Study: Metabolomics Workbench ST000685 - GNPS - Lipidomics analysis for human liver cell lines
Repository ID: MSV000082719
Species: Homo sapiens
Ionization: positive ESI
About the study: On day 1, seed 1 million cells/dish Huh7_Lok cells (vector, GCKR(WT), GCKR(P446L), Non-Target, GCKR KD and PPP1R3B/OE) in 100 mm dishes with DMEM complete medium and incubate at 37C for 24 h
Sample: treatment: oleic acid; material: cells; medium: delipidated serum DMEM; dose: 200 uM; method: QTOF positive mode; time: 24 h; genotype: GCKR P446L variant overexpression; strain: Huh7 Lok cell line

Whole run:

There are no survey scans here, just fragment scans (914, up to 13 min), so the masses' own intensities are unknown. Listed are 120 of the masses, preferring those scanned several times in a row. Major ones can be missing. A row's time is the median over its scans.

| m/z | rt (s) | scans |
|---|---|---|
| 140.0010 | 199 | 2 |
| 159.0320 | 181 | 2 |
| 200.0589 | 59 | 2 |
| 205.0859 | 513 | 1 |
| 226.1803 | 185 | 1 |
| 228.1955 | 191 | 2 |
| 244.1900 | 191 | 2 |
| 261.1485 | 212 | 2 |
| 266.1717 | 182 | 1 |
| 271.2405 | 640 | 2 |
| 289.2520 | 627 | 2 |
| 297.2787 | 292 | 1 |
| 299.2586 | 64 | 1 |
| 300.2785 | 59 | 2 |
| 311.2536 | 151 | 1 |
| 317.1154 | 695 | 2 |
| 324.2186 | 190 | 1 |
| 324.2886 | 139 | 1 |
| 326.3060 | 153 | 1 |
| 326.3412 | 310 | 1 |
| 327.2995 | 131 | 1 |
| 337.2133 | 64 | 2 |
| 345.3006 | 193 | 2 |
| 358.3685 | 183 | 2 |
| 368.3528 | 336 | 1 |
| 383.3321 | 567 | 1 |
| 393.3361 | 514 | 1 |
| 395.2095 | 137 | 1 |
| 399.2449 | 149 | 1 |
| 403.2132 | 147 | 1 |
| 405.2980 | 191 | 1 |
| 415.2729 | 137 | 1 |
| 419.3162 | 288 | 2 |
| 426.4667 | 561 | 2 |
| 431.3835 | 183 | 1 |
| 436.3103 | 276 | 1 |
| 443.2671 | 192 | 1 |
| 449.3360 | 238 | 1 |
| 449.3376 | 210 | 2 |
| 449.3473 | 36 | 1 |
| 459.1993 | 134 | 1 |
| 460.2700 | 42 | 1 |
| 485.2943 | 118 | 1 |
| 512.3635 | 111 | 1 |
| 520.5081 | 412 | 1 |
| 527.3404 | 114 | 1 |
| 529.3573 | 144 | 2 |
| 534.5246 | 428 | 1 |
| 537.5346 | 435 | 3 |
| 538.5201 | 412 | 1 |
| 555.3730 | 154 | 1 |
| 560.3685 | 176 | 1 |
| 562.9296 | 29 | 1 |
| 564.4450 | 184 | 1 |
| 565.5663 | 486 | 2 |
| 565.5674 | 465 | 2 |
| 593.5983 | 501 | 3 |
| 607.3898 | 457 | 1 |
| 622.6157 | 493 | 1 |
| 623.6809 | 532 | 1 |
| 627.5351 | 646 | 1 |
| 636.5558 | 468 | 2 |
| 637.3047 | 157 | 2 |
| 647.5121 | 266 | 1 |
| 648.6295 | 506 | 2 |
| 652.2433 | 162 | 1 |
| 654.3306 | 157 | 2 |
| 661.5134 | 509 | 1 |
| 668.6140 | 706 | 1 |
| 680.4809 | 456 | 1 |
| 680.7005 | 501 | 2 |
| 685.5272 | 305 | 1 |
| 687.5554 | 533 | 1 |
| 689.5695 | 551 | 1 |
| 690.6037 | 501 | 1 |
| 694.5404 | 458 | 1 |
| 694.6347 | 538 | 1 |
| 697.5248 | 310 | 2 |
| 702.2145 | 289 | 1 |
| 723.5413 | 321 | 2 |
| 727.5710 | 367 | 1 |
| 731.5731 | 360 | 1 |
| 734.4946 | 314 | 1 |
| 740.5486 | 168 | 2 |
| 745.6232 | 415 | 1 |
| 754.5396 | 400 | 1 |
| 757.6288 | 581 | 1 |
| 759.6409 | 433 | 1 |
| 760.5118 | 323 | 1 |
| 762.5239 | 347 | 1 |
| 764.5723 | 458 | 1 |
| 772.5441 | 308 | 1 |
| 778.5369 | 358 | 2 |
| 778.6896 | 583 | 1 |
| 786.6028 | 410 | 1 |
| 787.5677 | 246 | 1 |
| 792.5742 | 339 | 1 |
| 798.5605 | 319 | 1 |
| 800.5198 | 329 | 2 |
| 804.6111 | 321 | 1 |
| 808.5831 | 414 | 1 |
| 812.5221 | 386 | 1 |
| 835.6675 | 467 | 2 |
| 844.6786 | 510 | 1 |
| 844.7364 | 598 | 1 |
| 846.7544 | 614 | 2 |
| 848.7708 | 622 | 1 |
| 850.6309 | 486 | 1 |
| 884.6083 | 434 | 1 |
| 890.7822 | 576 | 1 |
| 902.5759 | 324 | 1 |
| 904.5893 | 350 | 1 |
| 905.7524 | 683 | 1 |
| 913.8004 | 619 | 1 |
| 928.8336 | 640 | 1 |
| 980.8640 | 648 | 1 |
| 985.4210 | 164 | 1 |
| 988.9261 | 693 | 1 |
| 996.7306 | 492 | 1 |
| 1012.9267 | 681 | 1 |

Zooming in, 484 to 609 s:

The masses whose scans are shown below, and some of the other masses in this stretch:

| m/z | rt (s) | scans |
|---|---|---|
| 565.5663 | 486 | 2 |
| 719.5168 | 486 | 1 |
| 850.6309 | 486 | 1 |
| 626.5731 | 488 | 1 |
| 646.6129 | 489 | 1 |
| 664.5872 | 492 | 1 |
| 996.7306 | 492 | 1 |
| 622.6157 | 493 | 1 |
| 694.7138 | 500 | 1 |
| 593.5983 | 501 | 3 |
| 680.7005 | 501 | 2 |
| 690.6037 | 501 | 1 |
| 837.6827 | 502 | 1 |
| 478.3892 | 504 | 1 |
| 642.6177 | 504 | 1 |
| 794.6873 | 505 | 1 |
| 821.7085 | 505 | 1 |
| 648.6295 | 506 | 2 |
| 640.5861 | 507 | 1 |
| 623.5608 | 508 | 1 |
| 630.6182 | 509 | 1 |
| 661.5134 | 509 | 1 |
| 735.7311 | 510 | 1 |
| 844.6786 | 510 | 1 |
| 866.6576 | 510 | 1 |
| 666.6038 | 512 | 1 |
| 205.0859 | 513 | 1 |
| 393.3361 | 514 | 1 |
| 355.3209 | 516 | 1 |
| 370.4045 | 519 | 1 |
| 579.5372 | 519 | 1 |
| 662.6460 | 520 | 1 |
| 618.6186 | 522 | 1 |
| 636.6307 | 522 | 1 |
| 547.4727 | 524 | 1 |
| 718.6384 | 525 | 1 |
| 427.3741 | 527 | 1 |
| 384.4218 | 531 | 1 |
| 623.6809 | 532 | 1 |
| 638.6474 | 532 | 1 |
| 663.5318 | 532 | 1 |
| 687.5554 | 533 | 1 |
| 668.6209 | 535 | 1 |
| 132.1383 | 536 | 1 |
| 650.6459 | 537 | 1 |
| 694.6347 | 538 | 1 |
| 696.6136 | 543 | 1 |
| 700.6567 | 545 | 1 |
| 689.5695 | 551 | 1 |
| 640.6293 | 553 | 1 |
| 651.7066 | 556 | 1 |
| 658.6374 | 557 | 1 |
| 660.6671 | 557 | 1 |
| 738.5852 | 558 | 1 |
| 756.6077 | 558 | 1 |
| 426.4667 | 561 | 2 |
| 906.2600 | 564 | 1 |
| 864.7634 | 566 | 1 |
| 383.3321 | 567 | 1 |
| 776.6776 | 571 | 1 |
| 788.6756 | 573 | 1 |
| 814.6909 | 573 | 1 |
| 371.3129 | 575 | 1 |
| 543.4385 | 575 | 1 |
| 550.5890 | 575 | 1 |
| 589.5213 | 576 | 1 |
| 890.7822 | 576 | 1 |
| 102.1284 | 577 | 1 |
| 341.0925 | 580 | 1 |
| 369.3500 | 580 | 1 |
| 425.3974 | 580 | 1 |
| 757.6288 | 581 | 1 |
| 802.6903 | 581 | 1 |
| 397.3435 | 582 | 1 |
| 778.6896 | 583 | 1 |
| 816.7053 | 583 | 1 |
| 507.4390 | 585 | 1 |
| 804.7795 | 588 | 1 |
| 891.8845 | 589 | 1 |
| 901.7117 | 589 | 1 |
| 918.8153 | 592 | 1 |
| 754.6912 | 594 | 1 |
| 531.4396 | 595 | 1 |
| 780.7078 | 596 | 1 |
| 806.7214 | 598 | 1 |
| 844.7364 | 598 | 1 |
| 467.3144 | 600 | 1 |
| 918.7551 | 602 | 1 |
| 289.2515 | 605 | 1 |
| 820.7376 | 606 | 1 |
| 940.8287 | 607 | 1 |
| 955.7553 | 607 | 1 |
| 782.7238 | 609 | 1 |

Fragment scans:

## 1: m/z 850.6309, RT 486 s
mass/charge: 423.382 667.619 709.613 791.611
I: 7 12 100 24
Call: [M+H]+ of PE 44:5, C49H88NO8P (rule-based lipid annotation). Only the total of carbons and double bonds is known.
Peak assignments:
  791.611 = C47H86NO6P+•
  709.613 = C47H81O4+
  667.619 = C42H83O5+
  423.382 = C27H51O3+

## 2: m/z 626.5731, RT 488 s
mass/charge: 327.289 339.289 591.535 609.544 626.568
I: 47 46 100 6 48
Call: diacylglycerol; DG 17:0_18:1; C38H72O5; [M+NH4]+. Chain lengths come from the fragments; sn-positions and double-bond positions are open.
Peak assignments:
  626.568 = C38H76NO5+ (precursor)
  609.544 = C38H73O5+
  591.535 = C38H71O4+
  339.289 = C21H39O3+
  327.289 = C20H39O3+

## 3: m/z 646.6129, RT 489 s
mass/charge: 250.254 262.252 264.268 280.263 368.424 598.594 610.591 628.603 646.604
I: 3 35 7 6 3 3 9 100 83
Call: Likely formula C42H79NO3 ([M+H]+, ion C42H80NO3+). Confidence 0.99. Likely class: Sphingolipids.
Peak assignments:
  646.604 = C42H80NO3+ (precursor)
  628.603 = C42H78NO2+
  610.591 = C42H76NO+
  280.263 = C18H34NO+
  264.268 = C18H34N+
  262.252 = C18H32N+

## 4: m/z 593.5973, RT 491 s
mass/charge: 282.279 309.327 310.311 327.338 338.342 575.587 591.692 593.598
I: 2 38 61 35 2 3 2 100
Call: Composition C38H77N2O2+; not identified further. Confidence 1.00.
Peak assignments:
  593.598 = C38H77N2O2+ (precursor)
  575.587 = C38H75N2O+
  327.338 = C20H43N2O+
  310.311 = C20H40NO+
  309.327 = C20H41N2+

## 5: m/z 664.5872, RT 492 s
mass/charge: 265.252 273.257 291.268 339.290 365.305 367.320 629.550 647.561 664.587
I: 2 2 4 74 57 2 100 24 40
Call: [M+NH4]+ of DG 18:1_20:2, C41H74O5 (rule-based lipid annotation). Double-bond positions are not determined.
Peak assignments:
  664.587 = C41H78NO5+ (precursor)
  647.561 = C41H75O5+
  629.550 = C41H73O4+
  365.305 = C23H41O3+
  339.290 = C21H39O3+

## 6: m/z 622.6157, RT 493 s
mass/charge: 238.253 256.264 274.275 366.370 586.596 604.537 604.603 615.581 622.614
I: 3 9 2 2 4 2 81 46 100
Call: Tentatively the lipid Cer 40:1;O2 (C40H79NO3, [M+H]+). Confidence 0.57.
Peak assignments:
  622.614 = C40H80NO3+ (precursor)
  604.603 = C40H78NO2+
  256.264 = C16H34NO+
  238.253 = C16H32N+

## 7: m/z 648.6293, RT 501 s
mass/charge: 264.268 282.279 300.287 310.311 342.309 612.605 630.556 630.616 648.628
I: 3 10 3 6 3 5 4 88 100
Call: Tentatively the lipid Cer 42:2;O2 (C42H81NO3, [M+H]+). Confidence 0.53.
Peak assignments:
  648.628 = C42H82NO3+ (precursor)
  630.616 = C42H80NO2+
  612.605 = C42H78NO+
  310.311 = C20H40NO+
  282.279 = C18H36NO+

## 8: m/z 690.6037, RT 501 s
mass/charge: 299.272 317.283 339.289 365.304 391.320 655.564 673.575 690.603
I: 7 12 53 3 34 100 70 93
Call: Fragments are those of a diacylglycerol. Mass fits DG 18:1_22:3, C43H76O5, as [M+NH4]+. Chain lengths come from the fragments; sn-positions and double-bond positions are open.
Peak assignments:
  690.603 = C43H80NO5+ (precursor)
  673.575 = C43H77O5+
  655.564 = C43H75O4+
  391.320 = C25H43O3+
  339.289 = C21H39O3+
  317.283 = C22H37O+
  299.272 = C22H35+

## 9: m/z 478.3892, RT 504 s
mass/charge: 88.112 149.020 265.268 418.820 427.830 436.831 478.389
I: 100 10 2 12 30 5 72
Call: Ion formula probably C29H52NO4+. This scan alone may not settle the call. Confidence 0.78.
Peak assignments:
  478.389 = C29H52NO4+ (precursor)
  88.112 = C5H14N+

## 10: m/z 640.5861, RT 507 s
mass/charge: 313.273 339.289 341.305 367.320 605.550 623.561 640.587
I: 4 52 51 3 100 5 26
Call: Lipid: DG 18:0_18:1 (C39H74O5, [M+NH4]+). Chain lengths come from the fragments; sn-positions and double-bond positions are open.
Peak assignments:
  640.587 = C39H78NO5+ (precursor)
  623.561 = C39H75O5+
  605.550 = C39H73O4+
  341.305 = C21H41O3+
  339.289 = C21H39O3+

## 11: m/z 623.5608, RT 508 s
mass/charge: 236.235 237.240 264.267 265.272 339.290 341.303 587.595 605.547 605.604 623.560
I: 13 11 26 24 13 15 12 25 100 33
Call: Elutes with scan 10, and together they fit one molecule, C39H74O5, as [M+NH4]+ there and [M+H]+ here. The ion is then C39H75O5+.

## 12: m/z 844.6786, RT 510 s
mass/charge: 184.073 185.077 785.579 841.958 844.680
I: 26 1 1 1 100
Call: Likely formula C48H94NO8P ([M+H]+, ion C48H95NO8P+). Confidence 0.91.
Peak assignments:
  844.680 = C48H95NO8P+ (precursor)
  184.073 = C5H15NO4P+

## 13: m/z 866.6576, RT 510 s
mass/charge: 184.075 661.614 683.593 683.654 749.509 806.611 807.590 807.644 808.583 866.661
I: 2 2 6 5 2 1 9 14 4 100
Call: Appears at about the same time as scan 12, and the two masses fit one molecule, C48H94NO8P, as [M+H]+ there and [M+Na]+ here. Tentatively the lipid PC 40:1 (C48H94NO8P, [M+Na]+). Confidence 0.64.
Peak assignments:
  866.661 = C48H94NNaO8P+ (precursor)
  808.583 = C44H84NNaO8P+
  807.590 = C45H85NaO8P+
  184.075 = C12H10NO+

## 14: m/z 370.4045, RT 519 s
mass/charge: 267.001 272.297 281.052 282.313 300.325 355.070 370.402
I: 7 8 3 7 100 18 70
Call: Formula candidates: C24H52NO+, score 0.74. The first would be C24H51NO as [M+H]+. Assuming C24H52NO+: fragment formulas: 300.325 C19H42NO+, 282.313 C19H40N+. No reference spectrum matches.

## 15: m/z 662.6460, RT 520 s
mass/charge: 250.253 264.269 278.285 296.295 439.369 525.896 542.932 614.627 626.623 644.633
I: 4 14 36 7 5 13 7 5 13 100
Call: Tentatively the lipid Cer 43:2;O2 (C43H83NO3, [M+H]+). Confidence 0.57.
Peak assignments:
  644.633 = C43H82NO2+
  626.623 = C43H80NO+
  296.295 = C19H38NO+
  278.285 = C19H36N+
  264.269 = C18H34N+
  250.253 = C17H32N+

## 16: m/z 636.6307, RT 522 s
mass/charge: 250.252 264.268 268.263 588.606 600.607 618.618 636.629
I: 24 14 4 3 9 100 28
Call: Tentatively the lipid Cer 41:1;O2 (C41H81NO3, [M+H]+). Confidence 0.54.
Peak assignments:
  636.629 = C41H82NO3+ (precursor)
  618.618 = C41H80NO2+
  600.607 = C41H78NO+
  264.268 = C18H34N+
  250.252 = C17H32N+

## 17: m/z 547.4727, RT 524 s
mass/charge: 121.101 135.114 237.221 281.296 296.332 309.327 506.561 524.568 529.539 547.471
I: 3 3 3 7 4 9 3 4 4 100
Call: Ion formula probably C35H63O4+.

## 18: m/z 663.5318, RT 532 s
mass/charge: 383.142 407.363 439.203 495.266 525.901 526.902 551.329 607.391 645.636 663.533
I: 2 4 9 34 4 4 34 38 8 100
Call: Composition C39H76KO5+; not identified further. Another ion of the same compound would help confirm this.

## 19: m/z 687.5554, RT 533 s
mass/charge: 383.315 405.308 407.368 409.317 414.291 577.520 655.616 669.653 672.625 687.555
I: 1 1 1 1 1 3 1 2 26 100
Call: Ion formula probably C41H76NaO6+. Another ion of the same compound would help confirm this.

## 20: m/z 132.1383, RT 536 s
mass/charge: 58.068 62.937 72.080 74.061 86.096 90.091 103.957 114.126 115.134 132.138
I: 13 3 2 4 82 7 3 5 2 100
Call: Likely formula C7H17NO ([M+H]+, ion C7H18NO+). Confidence 0.90. Likely class: Organonitrogen compounds.
Peak assignments:
  132.138 = C7H18NO+ (precursor)
  90.091 = C4H12NO+
  86.096 = C5H12N+
  74.061 = C3H8NO+

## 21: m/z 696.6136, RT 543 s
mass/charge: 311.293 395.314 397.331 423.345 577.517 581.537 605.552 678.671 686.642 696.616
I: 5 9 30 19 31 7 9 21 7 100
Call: Ion formula probably C42H82NO6+. Confidence 0.90.
Peak assignments:
  696.616 = C42H82NO6+ (precursor)
  577.517 = C37H69O4+
  423.345 = C26H47O4+
  397.331 = C24H45O4+
  395.314 = C24H43O4+
  311.293 = C20H39O2+

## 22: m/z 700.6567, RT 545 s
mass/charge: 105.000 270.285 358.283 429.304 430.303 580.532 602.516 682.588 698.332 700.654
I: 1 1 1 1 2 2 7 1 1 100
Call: Composition C44H87NNaO3+; not identified further. Another ion of the same compound would help confirm this.

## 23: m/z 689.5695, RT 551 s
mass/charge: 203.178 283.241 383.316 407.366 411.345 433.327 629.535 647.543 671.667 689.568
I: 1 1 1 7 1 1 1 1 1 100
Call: Ion formula probably C41H78NaO6+.

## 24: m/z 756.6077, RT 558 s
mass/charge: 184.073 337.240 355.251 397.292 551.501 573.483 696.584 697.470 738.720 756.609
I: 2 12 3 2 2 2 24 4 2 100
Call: Ion formula probably C47H82NO6+. This scan alone may not settle the call.

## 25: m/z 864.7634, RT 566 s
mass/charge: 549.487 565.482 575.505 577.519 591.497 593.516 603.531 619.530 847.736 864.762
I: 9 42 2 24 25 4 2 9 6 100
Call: Ion formula probably C53H102NO7+.
Peak assignments:
  864.762 = C53H102NO7+ (precursor)
  847.736 = C53H99O7+
  619.530 = C39H71O5+
  603.531 = C39H71O4+
  593.516 = C37H69O5+
  591.497 = C37H67O5+
  577.519 = C37H69O4+
  565.482 = C35H65O5+
  549.487 = C35H65O4+

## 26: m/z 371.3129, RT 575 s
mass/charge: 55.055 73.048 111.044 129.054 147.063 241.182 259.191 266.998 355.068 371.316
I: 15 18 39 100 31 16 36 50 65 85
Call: Likely formula C22H42O4 ([M+H]+, ion C22H43O4+).

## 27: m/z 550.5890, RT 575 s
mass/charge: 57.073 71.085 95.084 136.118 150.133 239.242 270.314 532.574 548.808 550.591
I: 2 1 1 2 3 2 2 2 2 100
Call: Ion formula probably C37H76NO+. This scan alone may not settle the call.

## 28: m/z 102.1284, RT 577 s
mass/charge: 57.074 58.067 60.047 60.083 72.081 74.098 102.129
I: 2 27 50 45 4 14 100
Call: Ion formula probably C6H16N+. Much of the strong signal is not assigned to this ion.

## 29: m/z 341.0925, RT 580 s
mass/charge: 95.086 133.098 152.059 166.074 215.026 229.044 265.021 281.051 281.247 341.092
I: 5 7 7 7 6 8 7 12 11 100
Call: No confident formula. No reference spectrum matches.

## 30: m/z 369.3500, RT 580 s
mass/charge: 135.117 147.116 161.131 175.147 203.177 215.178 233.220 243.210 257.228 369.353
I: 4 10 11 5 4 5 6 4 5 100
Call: Likely formula C27H48O2 ([M+H-2H2O]+, ion C27H45+). Confidence 0.80.
Peak assignments:
  369.353 = C27H45+ (precursor)
  243.210 = C18H27+
  215.178 = C16H23+
  203.177 = C15H23+
  175.147 = C13H19+
  161.131 = C12H17+
  147.116 = C11H15+
  135.117 = C10H15+
Possible structures for C27H48O2 [M+H-2H2O]+ (probability):
  0.13 5-beta-cholestan-3-beta,6-beta-diol, CC(C)CCCC(C)C1CCC2C3CC(O)C4CC(O)CCC4(C)C3CCC12C
  0.06 CC(C)CCCC(C)C1CCC2C3CCC4CC(O)CC(O)C4(C)C3CCC12C
  0.05 5beta-cholestane-3alpha,7alpha-diol, CC(C)CCCC(C)C1CCC2C3C(O)CC4CC(O)CCC4(C)C3CCC12C
  0.05 5alpha-Hydroxycholesterol, CC(C)CCCC(C)C1CCC2C3CCC4(O)CC(O)CCC4(C)C3CCC12C
  0.71 none of these

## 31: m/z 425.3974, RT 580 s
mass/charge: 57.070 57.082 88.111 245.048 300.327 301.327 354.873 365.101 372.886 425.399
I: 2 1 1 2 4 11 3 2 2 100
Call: By mass alone: 88.111 C5H14N+, 57.070 C4H9+. No confident formula. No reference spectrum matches.

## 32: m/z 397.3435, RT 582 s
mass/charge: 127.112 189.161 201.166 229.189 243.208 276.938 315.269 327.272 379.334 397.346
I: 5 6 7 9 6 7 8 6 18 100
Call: Ion formula probably C28H45O+. Confidence 0.66.
Peak assignments:
  397.346 = C28H45O+ (precursor)
  379.334 = C28H43+
  315.269 = C22H35O+
  243.208 = C18H27+
  127.112 = C8H15O+
Possible structures for C28H44O [M+H]+ (probability):
  0.11 ergosta-5,7,24(28)-trien-3beta-ol, C=C(CCC(C)C1CCC2C3=CC=C4CC(O)CCC4(C)C3CCC21C)C(C)C
  0.04 Ergosta-5,24(28),25-trien-3-ol, C=C(C)C(=C)CCC(C)C1CCC2C3CC=C4CC(O)CCC4(C)C3CCC12C
  0.85 none of these

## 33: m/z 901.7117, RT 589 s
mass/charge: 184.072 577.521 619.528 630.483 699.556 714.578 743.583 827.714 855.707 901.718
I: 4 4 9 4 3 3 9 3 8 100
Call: Losses from the precursor: CH2O2 to 855.707. No confident formula. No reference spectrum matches.

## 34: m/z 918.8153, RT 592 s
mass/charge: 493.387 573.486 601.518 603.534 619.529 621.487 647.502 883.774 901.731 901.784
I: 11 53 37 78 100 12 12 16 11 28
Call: Ion formula probably C57H108NO7+.
Peak assignments:
  901.784 = C57H105O7+
  883.774 = C57H103O6+
  619.529 = C39H71O5+
  603.534 = C39H71O4+
  601.518 = C39H69O4+
  573.486 = C37H65O4+
  493.387 = C30H53O5+

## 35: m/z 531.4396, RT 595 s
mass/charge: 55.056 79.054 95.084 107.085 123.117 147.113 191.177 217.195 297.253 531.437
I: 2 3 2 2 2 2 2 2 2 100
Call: Ion formula probably C34H59O4+.

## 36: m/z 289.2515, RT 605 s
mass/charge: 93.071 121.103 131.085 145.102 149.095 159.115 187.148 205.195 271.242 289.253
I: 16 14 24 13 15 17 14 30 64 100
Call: Tentatively the lipid FA 20:3 (C20H34O2, [M+H-H2O]+). Confidence 0.52.
Peak assignments:
  289.253 = C20H33O+ (precursor)
  271.242 = C20H31+
  205.195 = C15H25+
  187.148 = C14H19+
  149.095 = C10H13O+
  131.085 = C10H11+

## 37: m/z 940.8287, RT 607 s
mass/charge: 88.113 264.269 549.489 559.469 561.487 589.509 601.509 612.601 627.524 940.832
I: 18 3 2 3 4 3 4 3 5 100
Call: Ion formula probably C60H110NO6+. Confidence 0.84.
Peak assignments:
  940.832 = C60H110NO6+ (precursor)
  627.524 = C40H69NO4+•
  601.509 = C38H67NO4+•
  561.487 = C36H65O4+
  559.469 = C36H63O4+
  264.269 = C18H34N+

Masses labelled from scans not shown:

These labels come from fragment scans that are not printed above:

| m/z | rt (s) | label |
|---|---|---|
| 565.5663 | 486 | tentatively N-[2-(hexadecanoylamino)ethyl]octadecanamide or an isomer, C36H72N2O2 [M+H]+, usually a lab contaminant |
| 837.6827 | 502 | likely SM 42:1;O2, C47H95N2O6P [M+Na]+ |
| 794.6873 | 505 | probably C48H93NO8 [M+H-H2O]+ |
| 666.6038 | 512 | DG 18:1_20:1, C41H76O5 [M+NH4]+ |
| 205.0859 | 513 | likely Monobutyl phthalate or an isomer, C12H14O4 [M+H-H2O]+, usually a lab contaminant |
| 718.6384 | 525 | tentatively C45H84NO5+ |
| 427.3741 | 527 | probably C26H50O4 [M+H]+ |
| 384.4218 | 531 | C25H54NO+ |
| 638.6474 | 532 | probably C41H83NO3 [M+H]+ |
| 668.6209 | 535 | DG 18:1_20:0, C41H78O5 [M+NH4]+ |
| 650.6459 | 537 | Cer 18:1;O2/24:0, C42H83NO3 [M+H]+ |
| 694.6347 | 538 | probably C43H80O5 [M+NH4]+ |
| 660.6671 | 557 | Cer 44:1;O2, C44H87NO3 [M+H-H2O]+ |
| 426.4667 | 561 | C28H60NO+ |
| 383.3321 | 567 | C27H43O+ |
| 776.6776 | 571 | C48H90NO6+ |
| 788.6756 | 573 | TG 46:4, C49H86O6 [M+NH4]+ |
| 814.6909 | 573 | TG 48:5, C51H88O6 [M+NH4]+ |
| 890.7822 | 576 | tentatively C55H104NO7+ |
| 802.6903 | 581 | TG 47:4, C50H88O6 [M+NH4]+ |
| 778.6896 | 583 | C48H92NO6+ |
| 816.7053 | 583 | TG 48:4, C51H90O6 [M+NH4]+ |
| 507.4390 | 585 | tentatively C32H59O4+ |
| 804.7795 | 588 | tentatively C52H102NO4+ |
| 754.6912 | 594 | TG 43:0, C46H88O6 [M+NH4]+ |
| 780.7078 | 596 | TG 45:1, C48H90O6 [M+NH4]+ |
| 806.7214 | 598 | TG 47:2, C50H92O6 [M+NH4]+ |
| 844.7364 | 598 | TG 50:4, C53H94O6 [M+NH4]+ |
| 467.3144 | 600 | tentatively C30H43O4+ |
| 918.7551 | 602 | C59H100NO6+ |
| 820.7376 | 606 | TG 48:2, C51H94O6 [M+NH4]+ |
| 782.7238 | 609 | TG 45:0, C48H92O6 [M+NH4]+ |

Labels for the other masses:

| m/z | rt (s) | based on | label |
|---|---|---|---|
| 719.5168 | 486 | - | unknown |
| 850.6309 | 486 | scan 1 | PE 44:5, C49H88NO8P [M+H]+ |
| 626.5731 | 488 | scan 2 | DG 17:0_18:1, C38H72O5 [M+NH4]+ |
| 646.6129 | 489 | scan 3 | probably C42H79NO3 [M+H]+ |
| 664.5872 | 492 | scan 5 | DG 18:1_20:2, C41H74O5 [M+NH4]+ |
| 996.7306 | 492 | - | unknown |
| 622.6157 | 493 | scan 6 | tentatively Cer 40:1;O2, C40H79NO3 [M+H]+ |
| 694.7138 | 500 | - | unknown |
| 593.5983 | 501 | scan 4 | C38H77N2O2+ |
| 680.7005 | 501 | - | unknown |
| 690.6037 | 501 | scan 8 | DG 18:1_22:3, C43H76O5 [M+NH4]+ |
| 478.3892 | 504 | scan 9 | tentatively C29H52NO4+ |
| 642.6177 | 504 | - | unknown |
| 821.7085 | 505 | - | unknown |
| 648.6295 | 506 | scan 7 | tentatively Cer 42:2;O2, C42H81NO3 [M+H]+ |
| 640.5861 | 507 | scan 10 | DG 18:0_18:1, C39H74O5 [M+NH4]+ |
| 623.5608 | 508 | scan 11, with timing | probably [M+H]+ of the molecule that gives 640.5861 (DG 18:0_18:1) |
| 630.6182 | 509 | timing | probably [M+H-H2O]+ of the molecule that gives 648.6295 (tentatively Cer 42:2;O2) |
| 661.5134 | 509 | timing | probably [M+K]+ of the molecule that gives 640.5861 (DG 18:0_18:1) |
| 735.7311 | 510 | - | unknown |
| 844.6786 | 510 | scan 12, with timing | probably [M+H]+ of the molecule that gives 866.6576 (tentatively PC 40:1) |
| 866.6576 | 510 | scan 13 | tentatively PC 40:1, C48H94NO8P [M+Na]+ |
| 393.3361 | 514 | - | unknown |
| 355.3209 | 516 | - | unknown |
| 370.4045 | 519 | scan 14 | unknown |
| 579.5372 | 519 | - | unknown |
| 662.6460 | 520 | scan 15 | tentatively Cer 43:2;O2, C43H83NO3 [M+H]+ |
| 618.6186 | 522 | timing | probably [M+H-H2O]+ of the molecule that gives 636.6307 (tentatively Cer 41:1;O2) |
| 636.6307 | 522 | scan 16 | tentatively Cer 41:1;O2, C41H81NO3 [M+H]+ |
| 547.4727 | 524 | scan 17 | tentatively C35H63O4+ |
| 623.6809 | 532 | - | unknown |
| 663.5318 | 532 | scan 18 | probably C39H76KO5+ |
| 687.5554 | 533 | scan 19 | tentatively C41H76NaO6+ |
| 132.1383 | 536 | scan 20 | probably C7H17NO [M+H]+ |
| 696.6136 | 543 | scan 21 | tentatively C42H82NO6+ |
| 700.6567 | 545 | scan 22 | probably C44H87NNaO3+ |
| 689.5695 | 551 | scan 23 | tentatively C41H78NaO6+ |
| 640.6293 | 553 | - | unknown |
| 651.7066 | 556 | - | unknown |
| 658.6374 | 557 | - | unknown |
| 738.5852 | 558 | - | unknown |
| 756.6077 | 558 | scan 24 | tentatively C47H82NO6+ |
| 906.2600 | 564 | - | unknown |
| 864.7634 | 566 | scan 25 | tentatively C53H102NO7+ |
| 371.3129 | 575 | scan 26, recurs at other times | probably C22H42O4 [M+H]+ (perhaps background, or a peak's tail) |
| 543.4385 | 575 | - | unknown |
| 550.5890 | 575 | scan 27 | tentatively C37H76NO+ |
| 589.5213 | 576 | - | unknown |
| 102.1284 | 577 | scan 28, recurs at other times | tentatively C6H16N+ (the spectrum may be mixed) (perhaps background, or a peak's tail) |
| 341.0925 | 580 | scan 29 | unknown |
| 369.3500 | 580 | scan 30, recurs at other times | probably C27H48O2 [M+H-2H2O]+ (perhaps background, or a peak's tail) |
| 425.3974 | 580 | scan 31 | unknown |
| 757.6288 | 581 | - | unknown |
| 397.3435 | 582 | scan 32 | tentatively C28H45O+ |
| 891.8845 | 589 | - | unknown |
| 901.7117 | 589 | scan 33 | unknown |
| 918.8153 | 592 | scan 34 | tentatively C57H108NO7+ |
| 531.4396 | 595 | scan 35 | tentatively C34H59O4+ |
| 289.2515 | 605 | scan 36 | tentatively FA 20:3, C20H34O2 [M+H-H2O]+ |
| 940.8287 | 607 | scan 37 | tentatively C60H110NO6+ |
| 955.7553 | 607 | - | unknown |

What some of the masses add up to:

- At 506 s, 2 masses probably come from one molecule, tentatively Cer 42:2;O2 (C42H81NO3): 648.6295 [M+H]+ and 630.6182 [M+H-H2O]+.
- At 507 s, 3 masses probably come from one molecule, DG 18:0_18:1 (C39H74O5): 640.5861 [M+NH4]+, 623.5608 [M+H]+ and 661.5134 [M+K]+.
- At 510 s, 2 masses probably come from one molecule, tentatively PC 40:1 (C48H94NO8P): 866.6576 [M+Na]+ and 844.6786 [M+H]+.
- At 522 s, 2 masses probably come from one molecule, tentatively Cer 41:1;O2 (C41H81NO3): 636.6307 [M+H]+ and 618.6186 [M+H-H2O]+.